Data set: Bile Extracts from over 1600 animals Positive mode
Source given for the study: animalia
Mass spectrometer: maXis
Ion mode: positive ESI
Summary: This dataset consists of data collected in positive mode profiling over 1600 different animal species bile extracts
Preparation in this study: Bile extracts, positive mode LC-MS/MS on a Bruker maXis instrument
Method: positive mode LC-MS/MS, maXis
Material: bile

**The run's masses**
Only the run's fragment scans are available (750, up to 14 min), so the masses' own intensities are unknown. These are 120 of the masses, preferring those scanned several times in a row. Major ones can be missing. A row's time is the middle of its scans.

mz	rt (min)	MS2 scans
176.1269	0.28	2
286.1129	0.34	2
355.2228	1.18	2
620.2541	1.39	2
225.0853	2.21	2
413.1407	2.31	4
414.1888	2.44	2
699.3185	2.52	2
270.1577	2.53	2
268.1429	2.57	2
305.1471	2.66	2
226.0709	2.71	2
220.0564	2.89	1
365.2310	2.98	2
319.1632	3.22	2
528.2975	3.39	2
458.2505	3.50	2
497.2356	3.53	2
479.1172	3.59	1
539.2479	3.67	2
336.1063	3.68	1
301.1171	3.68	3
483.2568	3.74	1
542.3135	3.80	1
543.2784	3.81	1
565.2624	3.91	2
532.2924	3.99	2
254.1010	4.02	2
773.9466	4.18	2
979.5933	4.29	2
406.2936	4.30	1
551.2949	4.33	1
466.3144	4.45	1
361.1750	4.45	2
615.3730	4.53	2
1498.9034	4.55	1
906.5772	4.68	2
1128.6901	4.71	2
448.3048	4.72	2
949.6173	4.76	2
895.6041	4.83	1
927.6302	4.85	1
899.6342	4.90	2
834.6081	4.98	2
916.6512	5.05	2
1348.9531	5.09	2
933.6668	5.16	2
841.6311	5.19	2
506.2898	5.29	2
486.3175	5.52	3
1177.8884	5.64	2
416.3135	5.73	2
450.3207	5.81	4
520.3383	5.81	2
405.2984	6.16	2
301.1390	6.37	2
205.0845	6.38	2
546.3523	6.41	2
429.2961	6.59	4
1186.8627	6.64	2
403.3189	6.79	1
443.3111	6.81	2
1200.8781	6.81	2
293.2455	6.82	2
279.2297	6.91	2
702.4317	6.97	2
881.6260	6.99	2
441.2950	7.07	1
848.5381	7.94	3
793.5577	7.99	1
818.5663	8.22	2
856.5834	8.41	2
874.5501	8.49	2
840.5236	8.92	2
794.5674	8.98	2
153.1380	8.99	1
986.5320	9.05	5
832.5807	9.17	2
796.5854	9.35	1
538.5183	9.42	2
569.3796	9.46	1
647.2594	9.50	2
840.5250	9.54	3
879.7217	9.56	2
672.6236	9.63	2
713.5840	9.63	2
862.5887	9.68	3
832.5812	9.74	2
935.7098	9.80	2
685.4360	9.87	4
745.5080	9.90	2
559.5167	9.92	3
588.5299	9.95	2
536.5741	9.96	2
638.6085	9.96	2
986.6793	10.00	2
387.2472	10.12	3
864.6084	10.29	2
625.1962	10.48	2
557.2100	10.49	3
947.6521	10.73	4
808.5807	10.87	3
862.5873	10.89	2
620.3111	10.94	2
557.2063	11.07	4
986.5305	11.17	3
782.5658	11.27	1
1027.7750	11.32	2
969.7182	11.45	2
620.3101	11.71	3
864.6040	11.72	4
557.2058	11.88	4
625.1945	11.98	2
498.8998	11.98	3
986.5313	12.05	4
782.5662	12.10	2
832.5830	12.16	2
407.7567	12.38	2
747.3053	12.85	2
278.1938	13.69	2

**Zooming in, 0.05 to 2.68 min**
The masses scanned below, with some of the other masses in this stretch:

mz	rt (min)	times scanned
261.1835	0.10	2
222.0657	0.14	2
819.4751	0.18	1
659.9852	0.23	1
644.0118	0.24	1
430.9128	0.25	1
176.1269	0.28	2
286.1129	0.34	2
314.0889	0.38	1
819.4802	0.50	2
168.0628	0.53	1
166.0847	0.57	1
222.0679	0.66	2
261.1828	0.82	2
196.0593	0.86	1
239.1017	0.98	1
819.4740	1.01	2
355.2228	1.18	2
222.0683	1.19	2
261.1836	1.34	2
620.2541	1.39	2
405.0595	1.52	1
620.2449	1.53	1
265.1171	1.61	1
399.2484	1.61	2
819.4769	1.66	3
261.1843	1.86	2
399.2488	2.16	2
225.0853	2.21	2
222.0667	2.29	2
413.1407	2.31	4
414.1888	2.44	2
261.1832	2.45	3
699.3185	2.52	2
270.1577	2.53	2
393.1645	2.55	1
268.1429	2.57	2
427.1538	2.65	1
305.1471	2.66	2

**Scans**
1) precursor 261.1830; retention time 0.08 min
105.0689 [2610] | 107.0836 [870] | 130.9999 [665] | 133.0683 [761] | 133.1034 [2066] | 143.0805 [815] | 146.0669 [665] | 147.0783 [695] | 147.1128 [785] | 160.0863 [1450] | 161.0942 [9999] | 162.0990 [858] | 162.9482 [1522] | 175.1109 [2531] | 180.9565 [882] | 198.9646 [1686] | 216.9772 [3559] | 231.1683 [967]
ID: Ion formula probably C17H25O2+. This scan alone may not settle the call. Confidence 0.75.
Peak formulas, by exact mass: m/z 175.1109 C12H15O+ | m/z 161.0942 C11H13O+ | m/z 147.0783 C10H11O+ | m/z 107.0836 C8H11+ | m/z 105.0689 C8H9+
Structure candidates, most likely first: CC1(CO)CCCC2(C)C3CCC(=O)C=C3C(O)CC12 as [M+H-H2O]+: 16% | CC1(CO)CCCC2(C)C3CCC(=O)C=C3C=CC12 as [M+H]+: 9% | CC1(CO)CCCC2(C)C3=CC(=O)CCC3=CCC12 as [M+H]+: 6% | none of these: 69%

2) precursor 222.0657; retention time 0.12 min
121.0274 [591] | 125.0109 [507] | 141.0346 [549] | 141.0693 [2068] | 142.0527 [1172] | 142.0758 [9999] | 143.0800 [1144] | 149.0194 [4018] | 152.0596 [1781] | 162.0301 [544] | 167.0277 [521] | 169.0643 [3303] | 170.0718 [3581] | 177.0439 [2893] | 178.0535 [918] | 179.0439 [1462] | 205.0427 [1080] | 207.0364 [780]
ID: Likely formula C12H12ClNO ([M+H]+, ion C12H13ClNO+). Confidence 0.76.
Peak formulas, by exact mass: m/z 177.0439 C11H10Cl+ | m/z 141.0693 C11H9+
Structure candidates for C12H12ClNO [M+H]+, most likely first: Dehydronorketamine, NC1(c2ccccc2Cl)CCC=CC1=O: 19% | none of these: 81%

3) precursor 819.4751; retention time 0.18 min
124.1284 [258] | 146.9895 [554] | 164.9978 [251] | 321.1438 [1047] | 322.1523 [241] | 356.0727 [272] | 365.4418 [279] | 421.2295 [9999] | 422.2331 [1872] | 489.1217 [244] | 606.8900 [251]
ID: Ion formula probably C36H78NaO14P2+. Confidence 0.82.

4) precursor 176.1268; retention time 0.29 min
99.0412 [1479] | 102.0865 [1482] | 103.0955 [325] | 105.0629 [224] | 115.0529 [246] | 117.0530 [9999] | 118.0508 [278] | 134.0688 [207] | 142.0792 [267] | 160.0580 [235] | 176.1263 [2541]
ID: Ion formula probably C8H18NO3+. This scan alone may not settle the call. Confidence 0.82.
Peak formulas, by exact mass: m/z 176.1263 C8H18NO3+ (precursor) | m/z 117.0530 C5H9O3+

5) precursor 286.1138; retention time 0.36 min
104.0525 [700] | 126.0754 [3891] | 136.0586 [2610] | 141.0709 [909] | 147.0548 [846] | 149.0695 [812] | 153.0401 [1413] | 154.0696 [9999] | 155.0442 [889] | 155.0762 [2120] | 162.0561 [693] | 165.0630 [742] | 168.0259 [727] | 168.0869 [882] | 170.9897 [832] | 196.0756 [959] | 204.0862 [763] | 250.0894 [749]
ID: Ion formula probably C10H16N5O5+. This ion alone may not settle the call. Confidence 0.80.
Peak formulas, by exact mass: m/z 168.0869 C6H10N5O+ | m/z 155.0442 C6H7N2O3+ | m/z 154.0696 C4H12NO5+ | m/z 153.0401 C5H5N4O2+ | m/z 149.0695 C8H9N2O+ | m/z 147.0548 C8H7N2O+ | m/z 136.0586 C4H10NO4+

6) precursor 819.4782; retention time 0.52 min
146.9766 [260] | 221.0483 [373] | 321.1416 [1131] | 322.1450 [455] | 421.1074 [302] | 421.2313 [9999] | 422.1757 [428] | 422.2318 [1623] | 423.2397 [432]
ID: Ion formula probably C36H78NaO14P2+. Confidence 0.82.

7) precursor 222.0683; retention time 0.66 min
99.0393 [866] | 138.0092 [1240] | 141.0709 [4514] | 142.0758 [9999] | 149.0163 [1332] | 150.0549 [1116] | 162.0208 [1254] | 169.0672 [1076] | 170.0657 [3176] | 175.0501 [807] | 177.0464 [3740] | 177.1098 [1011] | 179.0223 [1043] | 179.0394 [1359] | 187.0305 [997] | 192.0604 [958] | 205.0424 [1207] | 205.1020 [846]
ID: Ion formula probably C12H13ClNO+. Confidence 0.58.
Peak formulas, by exact mass: m/z 187.0305 C12H8Cl+ | m/z 177.0464 C11H10Cl+ | m/z 138.0092 C7H5ClN+
Structure candidates for C12H12ClNO [M+H]+, most likely first: Dehydronorketamine, NC1(c2ccccc2Cl)CCC=CC1=O: 47% | none of these: 53%

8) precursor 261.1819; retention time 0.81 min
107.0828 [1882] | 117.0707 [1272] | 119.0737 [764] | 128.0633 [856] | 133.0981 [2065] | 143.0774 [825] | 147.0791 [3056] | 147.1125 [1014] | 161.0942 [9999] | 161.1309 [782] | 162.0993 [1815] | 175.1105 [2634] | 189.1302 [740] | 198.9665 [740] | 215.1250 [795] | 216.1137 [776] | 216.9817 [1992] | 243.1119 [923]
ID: Ion formula probably C17H25O2+. This scan alone may not settle the call. Confidence 0.77.
Peak formulas, by exact mass: m/z 175.1105 C12H15O+ | m/z 161.1309 C12H17+ | m/z 161.0942 C11H13O+ | m/z 147.0791 C10H11O+

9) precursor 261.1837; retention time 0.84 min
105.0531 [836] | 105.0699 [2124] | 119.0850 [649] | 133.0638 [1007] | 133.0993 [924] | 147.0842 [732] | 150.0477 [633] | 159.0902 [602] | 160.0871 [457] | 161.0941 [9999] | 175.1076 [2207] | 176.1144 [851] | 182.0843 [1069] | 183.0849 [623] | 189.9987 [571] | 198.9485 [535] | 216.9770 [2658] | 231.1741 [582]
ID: Likely formula C17H24O2 ([M+H]+, ion C17H25O2+). Confidence 0.76.
Peak formulas, by exact mass: m/z 231.1741 C16H23O+ | m/z 161.0941 C11H13O+ | m/z 133.0993 C10H13+ | m/z 133.0638 C9H9O+ | m/z 119.0850 C9H11+ | m/z 105.0699 C8H9+

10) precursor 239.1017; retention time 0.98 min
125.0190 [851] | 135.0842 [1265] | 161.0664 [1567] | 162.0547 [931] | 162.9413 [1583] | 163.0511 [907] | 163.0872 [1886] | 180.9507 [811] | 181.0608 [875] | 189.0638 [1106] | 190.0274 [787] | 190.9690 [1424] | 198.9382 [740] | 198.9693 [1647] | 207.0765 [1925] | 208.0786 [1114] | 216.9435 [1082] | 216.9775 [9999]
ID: Ion formula probably C11H15N2O4+. Much of the strong signal is not assigned to this ion.

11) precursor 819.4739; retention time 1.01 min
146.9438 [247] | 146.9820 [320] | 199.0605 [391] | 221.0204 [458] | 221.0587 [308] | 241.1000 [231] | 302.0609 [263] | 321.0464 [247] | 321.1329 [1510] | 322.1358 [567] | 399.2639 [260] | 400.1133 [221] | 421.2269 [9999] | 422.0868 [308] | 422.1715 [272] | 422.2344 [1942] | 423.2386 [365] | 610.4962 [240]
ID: Ion formula probably C36H78NaO14P2+. Confidence 0.82.

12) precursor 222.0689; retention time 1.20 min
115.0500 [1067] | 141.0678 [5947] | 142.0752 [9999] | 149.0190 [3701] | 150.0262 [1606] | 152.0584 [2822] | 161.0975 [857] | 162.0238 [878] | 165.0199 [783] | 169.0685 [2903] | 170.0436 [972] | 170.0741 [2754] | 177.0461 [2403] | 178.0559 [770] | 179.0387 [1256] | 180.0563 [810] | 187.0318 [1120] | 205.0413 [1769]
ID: The ion is C12H13ClNO+. This scan alone may not settle the call. Much of the strong signal is not assigned to this ion.

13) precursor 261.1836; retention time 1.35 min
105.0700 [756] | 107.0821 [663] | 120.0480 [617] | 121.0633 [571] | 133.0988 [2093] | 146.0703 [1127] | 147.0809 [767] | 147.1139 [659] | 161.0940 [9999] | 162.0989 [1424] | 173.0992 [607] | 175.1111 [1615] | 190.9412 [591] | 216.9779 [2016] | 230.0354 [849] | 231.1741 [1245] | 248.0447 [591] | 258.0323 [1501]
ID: Ion formula probably C17H25O2+. Confidence 0.85.
Peak formulas, by exact mass: m/z 231.1741 C16H23O+ | m/z 175.1111 C12H15O+ | m/z 161.0940 C11H13O+ | m/z 121.0633 C8H9O+ | m/z 105.0700 C8H9+

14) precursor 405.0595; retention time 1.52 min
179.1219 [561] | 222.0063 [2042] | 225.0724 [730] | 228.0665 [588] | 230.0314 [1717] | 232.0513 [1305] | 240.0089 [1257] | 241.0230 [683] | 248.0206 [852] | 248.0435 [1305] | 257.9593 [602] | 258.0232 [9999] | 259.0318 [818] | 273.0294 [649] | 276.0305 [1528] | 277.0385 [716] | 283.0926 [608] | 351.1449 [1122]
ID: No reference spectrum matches. Candidate ion formulas, none certain: C14H17N2O10S+, score 0.12.

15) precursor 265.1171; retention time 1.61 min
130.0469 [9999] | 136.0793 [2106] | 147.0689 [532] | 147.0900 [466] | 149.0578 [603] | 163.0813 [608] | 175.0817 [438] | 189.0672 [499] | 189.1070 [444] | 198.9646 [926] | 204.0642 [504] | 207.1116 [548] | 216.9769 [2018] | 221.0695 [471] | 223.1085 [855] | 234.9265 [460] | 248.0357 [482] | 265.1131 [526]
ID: Ion formula probably C13H17N2O4+. Much of the strong signal is not assigned to this ion.

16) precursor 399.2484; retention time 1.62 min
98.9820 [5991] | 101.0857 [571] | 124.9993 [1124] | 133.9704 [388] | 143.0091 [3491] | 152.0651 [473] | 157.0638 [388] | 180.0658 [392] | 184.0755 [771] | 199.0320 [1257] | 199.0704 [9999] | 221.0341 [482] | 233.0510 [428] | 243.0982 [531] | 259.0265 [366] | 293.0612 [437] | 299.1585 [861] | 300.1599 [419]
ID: [M+H]+ of C18H39O7P; best candidate, uncertain: Tri(butoxyethyl)phosphate, CCCCOCCOP(=O)(OCCOCCCC)OCCOCCCC. Confidence 0.58. Likely class: Organic phosphoric acids and derivatives.
Peak formulas, by exact mass: m/z 299.1585 C12H28O6P+ | m/z 243.0982 C8H20O6P+ | m/z 199.0704 C6H16O5P+ | m/z 143.0091 C2H8O5P+ | m/z 124.9993 C2H6O4P+
Structure candidates for C18H39O7P [M+H]+, most likely first: Tri(butoxyethyl)phosphate, CCCCOCCOP(=O)(OCCOCCCC)OCCOCCCC: 62% | tris[1-(2-methylpropoxy)ethyl] phosphate, CC(C)COC(C)OP(=O)(OC(C)OCC(C)C)OC(C)OCC(C)C: 8% | none of these: 30%

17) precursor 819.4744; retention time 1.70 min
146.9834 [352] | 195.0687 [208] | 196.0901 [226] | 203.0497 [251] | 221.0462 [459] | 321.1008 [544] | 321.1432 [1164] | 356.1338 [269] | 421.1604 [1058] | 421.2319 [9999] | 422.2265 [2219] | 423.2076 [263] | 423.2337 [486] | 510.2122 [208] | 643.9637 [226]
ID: The ion is C36H78NaO14P2+. This scan alone may not settle the call. Confidence 0.96.

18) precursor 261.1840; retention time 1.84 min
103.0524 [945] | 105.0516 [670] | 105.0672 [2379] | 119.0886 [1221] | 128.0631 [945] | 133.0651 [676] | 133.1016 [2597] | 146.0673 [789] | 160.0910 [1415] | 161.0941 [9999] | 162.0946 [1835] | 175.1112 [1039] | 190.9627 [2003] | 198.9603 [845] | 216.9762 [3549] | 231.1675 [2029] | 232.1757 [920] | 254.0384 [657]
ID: Likely formula C17H24O2 ([M+H]+, ion C17H25O2+). Much of the strong signal is not assigned to this ion.

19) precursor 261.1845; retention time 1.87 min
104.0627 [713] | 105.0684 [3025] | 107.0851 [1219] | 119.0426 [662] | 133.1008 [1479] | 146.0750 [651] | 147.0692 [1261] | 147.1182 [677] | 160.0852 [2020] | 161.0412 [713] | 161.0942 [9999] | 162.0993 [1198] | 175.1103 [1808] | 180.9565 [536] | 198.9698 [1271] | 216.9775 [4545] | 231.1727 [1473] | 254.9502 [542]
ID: Likely formula C17H24O2 ([M+H]+, ion C17H25O2+). Confidence 0.78.
Peak formulas, by exact mass: m/z 231.1727 C16H23O+ | m/z 175.1103 C12H15O+ | m/z 161.0942 C11H13O+ | m/z 133.1008 C10H13+ | m/z 107.0851 C8H11+ | m/z 105.0684 C8H9+

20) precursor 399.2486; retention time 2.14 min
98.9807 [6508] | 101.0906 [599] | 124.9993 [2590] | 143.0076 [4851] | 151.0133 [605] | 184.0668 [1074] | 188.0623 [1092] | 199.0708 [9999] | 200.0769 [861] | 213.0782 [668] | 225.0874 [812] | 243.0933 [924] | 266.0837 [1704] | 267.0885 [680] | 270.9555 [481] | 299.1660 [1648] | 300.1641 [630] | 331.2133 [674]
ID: [M+H]+ of C18H39O7P; best candidate, uncertain: Tri(butoxyethyl)phosphate, CCCCOCCOP(=O)(OCCOCCCC)OCCOCCCC. Much of the strong signal is not assigned to this ion.

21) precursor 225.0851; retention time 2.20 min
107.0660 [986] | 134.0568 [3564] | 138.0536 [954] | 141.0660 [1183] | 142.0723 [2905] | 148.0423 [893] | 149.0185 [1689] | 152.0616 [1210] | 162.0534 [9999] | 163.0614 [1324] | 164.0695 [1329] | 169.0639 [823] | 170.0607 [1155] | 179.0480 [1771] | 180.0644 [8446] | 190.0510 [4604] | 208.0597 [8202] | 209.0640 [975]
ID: Likely formula C10H12N2O4 ([M+H]+, ion C10H13N2O4+). Confidence 0.87.
Peak formulas, by exact mass: m/z 208.0597 C10H10NO4+ | m/z 180.0644 C9H10NO3+ | m/z 164.0695 C9H10NO2+ | m/z 162.0534 C9H8NO2+ | m/z 141.0660 C6H9N2O2+ | m/z 138.0536 C7H8NO2+

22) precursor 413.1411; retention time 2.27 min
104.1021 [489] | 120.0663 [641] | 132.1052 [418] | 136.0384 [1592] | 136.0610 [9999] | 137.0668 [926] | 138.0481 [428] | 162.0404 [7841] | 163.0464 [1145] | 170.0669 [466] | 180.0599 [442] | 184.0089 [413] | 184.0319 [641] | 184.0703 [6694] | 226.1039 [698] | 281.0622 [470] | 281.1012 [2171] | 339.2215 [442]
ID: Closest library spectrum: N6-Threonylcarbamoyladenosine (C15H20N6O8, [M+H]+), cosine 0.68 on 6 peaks; too weak to name it. Formula: undetermined.

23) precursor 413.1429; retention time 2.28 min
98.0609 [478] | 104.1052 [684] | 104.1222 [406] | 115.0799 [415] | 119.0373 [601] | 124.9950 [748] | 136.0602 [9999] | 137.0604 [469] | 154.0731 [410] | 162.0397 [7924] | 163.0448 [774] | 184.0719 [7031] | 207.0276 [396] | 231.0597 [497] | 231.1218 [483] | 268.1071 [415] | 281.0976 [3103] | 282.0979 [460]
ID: Likely metal adduct ion. Confidence 0.58.

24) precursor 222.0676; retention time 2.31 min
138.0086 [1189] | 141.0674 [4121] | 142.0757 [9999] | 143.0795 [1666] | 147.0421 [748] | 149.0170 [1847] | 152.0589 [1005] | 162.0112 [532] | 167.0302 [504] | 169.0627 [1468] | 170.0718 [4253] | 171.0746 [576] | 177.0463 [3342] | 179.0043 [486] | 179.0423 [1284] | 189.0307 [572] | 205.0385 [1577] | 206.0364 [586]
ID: Likely formula C12H12ClNO ([M+H]+, ion C12H13ClNO+). Confidence 0.76.
Peak formulas, by exact mass: m/z 206.0364 C11H9ClNO+ | m/z 205.0385 C12H10ClO+ | m/z 177.0463 C11H10Cl+ | m/z 138.0086 C7H5ClN+
Structure candidates for C12H12ClNO [M+H]+, most likely first: Dehydronorketamine, NC1(c2ccccc2Cl)CCC=CC1=O: 19% | none of these: 81%

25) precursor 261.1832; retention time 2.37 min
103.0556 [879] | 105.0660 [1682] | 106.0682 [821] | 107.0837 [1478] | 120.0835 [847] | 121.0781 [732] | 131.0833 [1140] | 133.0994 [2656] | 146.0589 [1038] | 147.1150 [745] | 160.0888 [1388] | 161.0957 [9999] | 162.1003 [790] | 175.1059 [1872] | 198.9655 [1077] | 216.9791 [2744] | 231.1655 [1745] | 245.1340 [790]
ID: Likely formula C17H24O2 ([M+H]+, ion C17H25O2+). Confidence 0.77.
Peak formulas, by exact mass: m/z 161.0957 C11H13O+ | m/z 147.1150 C11H15+ | m/z 133.0994 C10H13+ | m/z 131.0833 C10H11+ | m/z 107.0837 C8H11+

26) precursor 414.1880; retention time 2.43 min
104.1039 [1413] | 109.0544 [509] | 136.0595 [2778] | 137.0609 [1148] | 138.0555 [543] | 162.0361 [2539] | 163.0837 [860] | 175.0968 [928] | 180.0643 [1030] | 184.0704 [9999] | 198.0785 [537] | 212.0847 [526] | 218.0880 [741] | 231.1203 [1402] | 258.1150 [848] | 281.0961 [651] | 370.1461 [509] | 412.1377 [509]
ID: A weak lead: LPC 8:1;O2, C16H32NO9P, [M+H]+. This scan alone may not settle the call. Confidence 0.67.
Peak formulas, by exact mass: m/z 231.1203 C11H19O5+ | m/z 180.0643 C9H10NO3+ | m/z 136.0595 C4H10NO4+

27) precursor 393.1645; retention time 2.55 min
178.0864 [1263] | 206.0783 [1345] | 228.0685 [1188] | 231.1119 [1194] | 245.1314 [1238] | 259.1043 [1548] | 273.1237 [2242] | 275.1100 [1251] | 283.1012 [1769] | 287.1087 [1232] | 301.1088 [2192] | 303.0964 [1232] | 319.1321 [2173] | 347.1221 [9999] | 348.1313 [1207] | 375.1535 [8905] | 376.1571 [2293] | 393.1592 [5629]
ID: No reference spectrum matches. Candidate ion formulas, none certain: C20H26FN2O3S+, score 0.19. Losses from the precursor: H2O to 375.1535, C2H6O to 347.1221, C6H10O5 to 231.1119.

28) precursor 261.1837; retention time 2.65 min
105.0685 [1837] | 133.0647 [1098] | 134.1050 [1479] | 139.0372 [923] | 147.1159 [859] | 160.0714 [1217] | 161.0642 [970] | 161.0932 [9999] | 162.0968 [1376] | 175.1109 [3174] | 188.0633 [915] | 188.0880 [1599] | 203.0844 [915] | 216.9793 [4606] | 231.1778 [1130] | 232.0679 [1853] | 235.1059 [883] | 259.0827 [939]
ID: Likely formula C17H24O2 ([M+H]+, ion C17H25O2+). Much of the strong signal is not assigned to this ion.

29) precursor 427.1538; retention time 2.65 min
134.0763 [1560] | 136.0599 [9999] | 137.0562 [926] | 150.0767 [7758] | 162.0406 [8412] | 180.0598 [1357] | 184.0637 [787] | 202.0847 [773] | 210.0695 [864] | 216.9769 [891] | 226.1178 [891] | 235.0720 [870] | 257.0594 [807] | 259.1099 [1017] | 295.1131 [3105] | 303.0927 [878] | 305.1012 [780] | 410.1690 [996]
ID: Ion formula probably C16H23N6O8+. Confidence 0.66.
Peak formulas, by exact mass: m/z 295.1131 C11H15N6O4+ | m/z 257.0594 C7H9N6O5+ | m/z 226.1178 C10H16N3O3+ | m/z 210.0695 C5H12N3O6+ | m/z 202.0847 C12H12NO2+ | m/z 180.0598 C4H10N3O5+ | m/z 162.0406 C6H4N5O+ | m/z 150.0767 C6H8N5+
Structure candidates for C16H22N6O8 [M+H]+, most likely first: CCC(O)C(NC(=O)Nc1ncnc2c1ncn2C1OC(CO)C(O)C1O)C(=O)O: 40% | COC(C)C(NC(=O)Nc1ncnc2c1ncn2C1OCC(O)C(O)C1O)C(=O)O: 3% | COC(=O)C(NC(=O)Nc1ncnc2c1ncn2C1OC(CO)C(O)C1O)C(C)O (in silico): 3% | none of these: 54%

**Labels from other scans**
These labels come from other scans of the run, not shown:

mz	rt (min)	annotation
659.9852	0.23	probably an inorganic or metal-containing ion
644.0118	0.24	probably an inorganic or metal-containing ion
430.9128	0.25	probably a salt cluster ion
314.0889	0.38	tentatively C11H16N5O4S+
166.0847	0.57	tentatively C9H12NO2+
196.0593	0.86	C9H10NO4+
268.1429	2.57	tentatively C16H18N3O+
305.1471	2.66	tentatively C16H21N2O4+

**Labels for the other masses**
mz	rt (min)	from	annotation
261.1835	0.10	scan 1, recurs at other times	tentatively C17H25O2+ (perhaps background, or a peak's tail)
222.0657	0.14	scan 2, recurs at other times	probably C12H12ClNO [M+H]+ (perhaps background, or a peak's tail)
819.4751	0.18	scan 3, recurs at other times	tentatively C36H78NaO14P2+ (perhaps background, or a peak's tail)
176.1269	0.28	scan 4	tentatively C8H18NO3+
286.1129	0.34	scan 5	tentatively C10H16N5O5+
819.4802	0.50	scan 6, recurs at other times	tentatively C36H78NaO14P2+ (perhaps background, or a peak's tail)
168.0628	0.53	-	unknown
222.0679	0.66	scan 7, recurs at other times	tentatively C12H13ClNO+ (perhaps background, or a peak's tail)
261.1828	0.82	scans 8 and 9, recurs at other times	probably C17H24O2 [M+H]+ (perhaps background, or a peak's tail)
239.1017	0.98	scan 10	tentatively C11H15N2O4+ (the spectrum may be mixed)
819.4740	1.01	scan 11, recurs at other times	tentatively C36H78NaO14P2+ (perhaps background, or a peak's tail)
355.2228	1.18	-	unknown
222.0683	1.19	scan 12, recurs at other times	probably C12H13ClNO+ (the spectrum may be mixed) (perhaps background, or a peak's tail)
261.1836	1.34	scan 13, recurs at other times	tentatively C17H25O2+ (perhaps background, or a peak's tail)
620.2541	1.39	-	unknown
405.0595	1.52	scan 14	unknown
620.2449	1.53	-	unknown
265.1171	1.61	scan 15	tentatively C13H17N2O4+ (the spectrum may be mixed)
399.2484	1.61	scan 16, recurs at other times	tentatively Tri(butoxyethyl)phosphate, C18H39O7P [M+H]+, usually a lab contaminant (perhaps background, or a peak's tail)
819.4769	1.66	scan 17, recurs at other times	probably C36H78NaO14P2+ (perhaps background, or a peak's tail)
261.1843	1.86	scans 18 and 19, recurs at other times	probably C17H24O2 [M+H]+ (the spectrum may be mixed) (perhaps background, or a peak's tail)
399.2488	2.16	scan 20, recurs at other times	tentatively Tri(butoxyethyl)phosphate, C18H39O7P [M+H]+ (the spectrum may be mixed), usually a lab contaminant (perhaps background, or a peak's tail)
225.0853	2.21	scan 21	probably C10H12N2O4 [M+H]+
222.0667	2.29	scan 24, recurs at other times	probably C12H12ClNO [M+H]+ (perhaps background, or a peak's tail)
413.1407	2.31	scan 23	probably a metal adduct ion
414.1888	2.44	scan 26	tentatively LPC 8:1;O2, C16H32NO9P [M+H]+
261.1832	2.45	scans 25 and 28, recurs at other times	probably C17H24O2 [M+H]+ (perhaps background, or a peak's tail)
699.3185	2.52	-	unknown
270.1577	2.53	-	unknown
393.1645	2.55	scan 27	unknown
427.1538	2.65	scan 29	tentatively C16H23N6O8+